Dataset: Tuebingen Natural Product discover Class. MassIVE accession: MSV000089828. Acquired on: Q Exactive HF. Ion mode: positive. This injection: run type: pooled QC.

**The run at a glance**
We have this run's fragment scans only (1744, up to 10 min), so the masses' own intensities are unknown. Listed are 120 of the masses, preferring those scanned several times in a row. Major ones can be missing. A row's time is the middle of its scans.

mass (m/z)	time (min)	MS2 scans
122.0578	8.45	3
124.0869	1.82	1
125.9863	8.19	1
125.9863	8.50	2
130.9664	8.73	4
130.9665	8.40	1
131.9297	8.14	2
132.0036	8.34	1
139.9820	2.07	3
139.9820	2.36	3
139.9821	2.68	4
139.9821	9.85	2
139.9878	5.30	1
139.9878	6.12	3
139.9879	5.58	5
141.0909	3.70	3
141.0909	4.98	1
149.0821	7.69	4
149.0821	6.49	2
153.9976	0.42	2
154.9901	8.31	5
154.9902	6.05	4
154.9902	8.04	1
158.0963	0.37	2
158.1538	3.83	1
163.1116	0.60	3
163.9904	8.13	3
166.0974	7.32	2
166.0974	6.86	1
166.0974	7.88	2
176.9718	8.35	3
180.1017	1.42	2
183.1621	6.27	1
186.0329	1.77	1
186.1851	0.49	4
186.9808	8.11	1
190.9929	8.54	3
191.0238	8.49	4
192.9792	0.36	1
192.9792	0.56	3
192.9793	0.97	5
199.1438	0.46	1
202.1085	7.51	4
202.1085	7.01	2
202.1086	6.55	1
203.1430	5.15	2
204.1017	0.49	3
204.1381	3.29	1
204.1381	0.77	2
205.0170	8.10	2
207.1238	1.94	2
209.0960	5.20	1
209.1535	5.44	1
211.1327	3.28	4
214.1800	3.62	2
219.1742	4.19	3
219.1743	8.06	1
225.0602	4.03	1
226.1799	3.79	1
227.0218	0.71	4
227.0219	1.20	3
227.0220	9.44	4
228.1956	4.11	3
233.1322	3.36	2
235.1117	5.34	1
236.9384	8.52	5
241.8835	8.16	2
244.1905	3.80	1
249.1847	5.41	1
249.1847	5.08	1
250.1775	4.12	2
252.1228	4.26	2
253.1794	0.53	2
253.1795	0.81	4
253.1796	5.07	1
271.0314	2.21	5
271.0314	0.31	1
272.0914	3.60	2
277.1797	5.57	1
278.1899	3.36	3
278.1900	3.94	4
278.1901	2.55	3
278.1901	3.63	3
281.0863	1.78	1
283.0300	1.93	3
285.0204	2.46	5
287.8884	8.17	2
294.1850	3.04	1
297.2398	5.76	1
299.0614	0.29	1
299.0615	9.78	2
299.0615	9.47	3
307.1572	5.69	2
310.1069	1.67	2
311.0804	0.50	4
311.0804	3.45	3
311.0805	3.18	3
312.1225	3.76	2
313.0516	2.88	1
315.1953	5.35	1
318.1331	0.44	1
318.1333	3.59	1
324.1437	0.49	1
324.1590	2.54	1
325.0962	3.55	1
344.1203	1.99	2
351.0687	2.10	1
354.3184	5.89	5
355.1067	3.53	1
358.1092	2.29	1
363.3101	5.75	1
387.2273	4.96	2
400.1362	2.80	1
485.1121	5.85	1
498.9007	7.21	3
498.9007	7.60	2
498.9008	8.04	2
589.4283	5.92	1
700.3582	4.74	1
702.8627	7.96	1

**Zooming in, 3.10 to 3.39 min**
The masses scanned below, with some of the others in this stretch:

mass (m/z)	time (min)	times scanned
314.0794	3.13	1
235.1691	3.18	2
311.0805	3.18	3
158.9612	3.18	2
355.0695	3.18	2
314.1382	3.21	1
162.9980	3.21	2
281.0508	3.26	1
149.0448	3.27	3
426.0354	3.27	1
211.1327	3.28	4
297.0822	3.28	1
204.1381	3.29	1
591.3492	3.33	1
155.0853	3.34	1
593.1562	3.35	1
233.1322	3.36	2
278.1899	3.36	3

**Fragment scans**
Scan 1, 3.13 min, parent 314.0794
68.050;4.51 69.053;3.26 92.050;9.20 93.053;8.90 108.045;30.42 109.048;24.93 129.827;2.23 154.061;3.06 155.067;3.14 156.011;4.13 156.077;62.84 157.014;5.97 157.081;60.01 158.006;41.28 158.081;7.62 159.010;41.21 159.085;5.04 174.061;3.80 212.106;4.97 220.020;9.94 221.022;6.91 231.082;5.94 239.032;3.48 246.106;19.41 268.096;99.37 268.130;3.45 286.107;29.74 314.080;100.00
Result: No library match. Formula: undetermined. Fragments with one fitting formula: 156.077 C6H10N3O2+, 108.045 C6H6NO+, 92.050 C6H6N+.

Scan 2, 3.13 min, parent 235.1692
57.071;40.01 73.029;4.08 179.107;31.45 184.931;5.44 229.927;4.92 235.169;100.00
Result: Ion C15H23O2+, likely [M+H]+ of C15H22O2; structure open. Estimated probability 0.88.
Annotated peaks: m/z 235.169 C15H23O2+ (precursor); m/z 179.107 C11H15O2+ (loss of C4H8); m/z 73.029 C3H5O2+; m/z 57.071 C4H9+
Ranked candidates for C15H22O2 [M+H]+: 3,5-Ditert-butyl-4-hydroxybenzaldehyde, CC(C)(C)c1cc(C=O)cc(C(C)(C)C)c1O 0.39; 3,5-Di-tert-butylsalicylaldehyde, CC(C)(C)c1cc(C=O)c(O)c(C(C)(C)C)c1 0.05; other 0.56

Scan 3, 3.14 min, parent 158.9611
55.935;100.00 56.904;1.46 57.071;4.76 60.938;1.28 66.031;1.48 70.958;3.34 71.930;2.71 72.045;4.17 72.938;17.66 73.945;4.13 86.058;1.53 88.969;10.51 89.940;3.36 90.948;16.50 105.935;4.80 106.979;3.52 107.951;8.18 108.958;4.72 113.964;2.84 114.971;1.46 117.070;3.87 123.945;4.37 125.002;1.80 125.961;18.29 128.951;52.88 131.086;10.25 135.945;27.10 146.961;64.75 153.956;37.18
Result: Reads as inorganic or metal-containing ion. Estimated probability 0.80.

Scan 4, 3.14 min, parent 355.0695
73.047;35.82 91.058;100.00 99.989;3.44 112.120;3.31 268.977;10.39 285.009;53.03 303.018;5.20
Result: Reads as siloxane background ion. Estimated probability 0.95.

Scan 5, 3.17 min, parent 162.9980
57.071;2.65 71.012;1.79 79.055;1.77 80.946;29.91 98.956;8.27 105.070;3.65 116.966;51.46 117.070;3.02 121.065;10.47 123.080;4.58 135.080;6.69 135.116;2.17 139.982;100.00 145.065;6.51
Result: Reads as inorganic or metal-containing ion. Estimated probability 0.80.

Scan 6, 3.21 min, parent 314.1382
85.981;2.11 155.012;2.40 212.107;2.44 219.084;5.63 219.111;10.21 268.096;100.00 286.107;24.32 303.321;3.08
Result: Likely Coumarin 314, CCOC(=O)c1cc2cc3c4c(c2oc1=O)CCCN4CCC3 (C18H19NO4, [M+H]+). Estimated probability 0.88.
Annotated peaks: m/z 268.096 C16H14NO3+ (loss of C2H6O)
Ranked candidates for C18H19NO4 [M+H]+: Coumarin 314, CCOC(=O)c1cc2cc3c4c(c2oc1=O)CCCN4CCC3 0.88; other 0.12

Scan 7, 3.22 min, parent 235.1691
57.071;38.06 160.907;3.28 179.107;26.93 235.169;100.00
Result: [M+H]+ of C15H22O2; probably 3,5-Ditert-butyl-4-hydroxybenzaldehyde, CC(C)(C)c1cc(C=O)cc(C(C)(C)C)c1O or a near isomer. Estimated probability 0.83.
Annotated peaks: m/z 235.169 C15H23O2+ (precursor); m/z 179.107 C11H15O2+ (loss of C4H8); m/z 57.071 C4H9+
Ranked candidates for C15H22O2 [M+H]+: 3,5-Ditert-butyl-4-hydroxybenzaldehyde, CC(C)(C)c1cc(C=O)cc(C(C)(C)C)c1O 0.48; 3,5-Di-tert-butylsalicylaldehyde, CC(C)(C)c1cc(C=O)c(O)c(C(C)(C)C)c1 0.11; other 0.41

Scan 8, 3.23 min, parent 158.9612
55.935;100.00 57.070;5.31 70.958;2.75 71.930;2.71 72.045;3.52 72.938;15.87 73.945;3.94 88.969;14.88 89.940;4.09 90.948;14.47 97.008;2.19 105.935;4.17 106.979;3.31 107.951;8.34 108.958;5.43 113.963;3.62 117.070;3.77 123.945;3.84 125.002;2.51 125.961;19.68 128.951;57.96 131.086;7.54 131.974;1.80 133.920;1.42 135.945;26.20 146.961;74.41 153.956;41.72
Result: Reads as inorganic or metal-containing ion. Estimated probability 0.80.

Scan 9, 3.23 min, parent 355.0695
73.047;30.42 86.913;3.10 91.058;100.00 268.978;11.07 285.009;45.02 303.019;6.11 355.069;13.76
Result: Reads as siloxane background ion. Estimated probability 0.95.

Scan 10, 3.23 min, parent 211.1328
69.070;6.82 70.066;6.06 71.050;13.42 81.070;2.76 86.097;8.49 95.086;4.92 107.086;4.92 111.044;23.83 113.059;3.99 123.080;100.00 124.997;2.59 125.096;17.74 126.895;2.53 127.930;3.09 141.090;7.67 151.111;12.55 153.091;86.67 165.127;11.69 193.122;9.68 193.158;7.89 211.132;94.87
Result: Ion C12H19O3+, likely [M+H]+ of C12H18O3; structure open. Estimated probability 0.78.
Annotated peaks: m/z 211.132 C12H19O3+ (precursor); m/z 193.122 C12H17O2+ (loss of H2O); m/z 165.127 C11H17O+ (loss of CH2O2); m/z 153.091 C9H13O2+ (loss of C3H6O); m/z 151.111 C10H15O+ (loss of C2H4O2); m/z 125.096 C8H13O+ (loss of C4H6O2); m/z 123.080 C8H11O+ (loss of C4H8O2); m/z 111.044 C6H7O2+; m/z 107.086 C8H11+; m/z 95.086 C7H11+; m/z 71.050 C4H7O+; m/z 69.070 C5H9+

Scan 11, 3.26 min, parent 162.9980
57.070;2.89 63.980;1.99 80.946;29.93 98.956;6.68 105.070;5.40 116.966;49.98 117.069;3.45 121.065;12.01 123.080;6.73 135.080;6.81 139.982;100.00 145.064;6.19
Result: Reads as inorganic or metal-containing ion. Estimated probability 0.80.

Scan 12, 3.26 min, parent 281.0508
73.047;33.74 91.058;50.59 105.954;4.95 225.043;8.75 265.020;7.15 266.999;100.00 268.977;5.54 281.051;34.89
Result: Reads as siloxane background ion. Estimated probability 0.95.

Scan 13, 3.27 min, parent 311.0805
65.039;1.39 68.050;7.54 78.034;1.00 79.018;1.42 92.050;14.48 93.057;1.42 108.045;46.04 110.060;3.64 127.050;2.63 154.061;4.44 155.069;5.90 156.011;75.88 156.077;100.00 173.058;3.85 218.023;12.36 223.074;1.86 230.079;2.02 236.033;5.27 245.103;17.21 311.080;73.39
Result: Sulfadimethoxine, C12H14N4O4S, [M+H]+, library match (level 2). SMILES COc1cc(NS(=O)(=O)c2ccc(N)cc2)nc(OC)n1 Alternative with the same formula: Sulfadoxine (COc1ncnc(NS(=O)(=O)c2ccc(N)cc2)c1OC).
Annotated peaks: m/z 311.080 C12H15N4O4S+ (precursor); m/z 245.103 C12H13N4O2+ (loss of H2O2S); m/z 218.023 C6H8N3O4S+ (loss of C6H7N); m/z 156.077 C6H10N3O2+; m/z 156.011 C6H6NO2S+; m/z 154.061 C6H8N3O2+; m/z 127.050 C5H7N2O2+; m/z 110.060 C6H8NO+; m/z 108.045 C6H6NO+; m/z 92.050 C6H6N+; m/z 68.050 C4H6N+; m/z 65.039 C5H5+

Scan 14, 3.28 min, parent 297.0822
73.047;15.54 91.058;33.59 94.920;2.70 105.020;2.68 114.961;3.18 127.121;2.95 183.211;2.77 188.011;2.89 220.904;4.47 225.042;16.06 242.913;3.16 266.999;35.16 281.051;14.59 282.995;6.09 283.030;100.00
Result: Probably not a sample metabolite as such: iron adduct ion, FeC10H25O4S+. Estimated probability 0.68.

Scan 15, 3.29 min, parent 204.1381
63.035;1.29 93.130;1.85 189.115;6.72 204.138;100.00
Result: Ion C13H18NO+, likely [M+H]+ of C13H17NO; structure open. Estimated probability 0.73.
Annotated peaks: m/z 204.138 C13H18NO+ (precursor); m/z 189.115 C12H15NO+•
Ranked candidates for C13H17NO [M+H]+: COc1cc2c3c(c1)CCCN3CCC2 0.10; other 0.90

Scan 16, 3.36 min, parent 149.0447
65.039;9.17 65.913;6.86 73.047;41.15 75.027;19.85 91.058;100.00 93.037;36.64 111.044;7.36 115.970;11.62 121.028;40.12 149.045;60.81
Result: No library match. Formula: undetermined. Fragments with one fitting formula: 111.044 C6H7O2+.

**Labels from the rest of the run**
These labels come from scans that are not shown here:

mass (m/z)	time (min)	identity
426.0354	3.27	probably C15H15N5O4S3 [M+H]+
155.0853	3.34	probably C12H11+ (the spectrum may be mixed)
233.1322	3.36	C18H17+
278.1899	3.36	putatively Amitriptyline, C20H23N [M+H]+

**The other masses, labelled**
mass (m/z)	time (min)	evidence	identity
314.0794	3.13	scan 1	unassigned
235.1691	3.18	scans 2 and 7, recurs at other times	likely 3,5-Ditert-butyl-4-hydroxybenzaldehyde or an isomer, C15H22O2 [M+H]+, usually a lab contaminant (perhaps background, or a peak's tail)
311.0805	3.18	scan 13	putatively Sulfadimethoxine or an isomer, C12H14N4O4S [M+H]+, often an added standard
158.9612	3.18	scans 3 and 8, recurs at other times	probably an inorganic or metal-containing ion (perhaps background, or a peak's tail)
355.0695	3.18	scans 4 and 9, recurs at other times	probably a siloxane background ion (perhaps background, or a peak's tail)
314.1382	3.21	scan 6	likely Coumarin 314, C18H19NO4 [M+H]+, usually a lab contaminant
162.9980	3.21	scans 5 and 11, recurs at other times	probably an inorganic or metal-containing ion (perhaps background, or a peak's tail)
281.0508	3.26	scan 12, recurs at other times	probably a siloxane background ion (perhaps background, or a peak's tail)
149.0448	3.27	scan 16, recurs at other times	unassigned (perhaps background, or a peak's tail)
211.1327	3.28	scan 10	probably C12H18O3 [M+H]+
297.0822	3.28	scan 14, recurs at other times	probably an iron adduct ion (perhaps background, or a peak's tail)
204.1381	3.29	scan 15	probably C13H17NO [M+H]+
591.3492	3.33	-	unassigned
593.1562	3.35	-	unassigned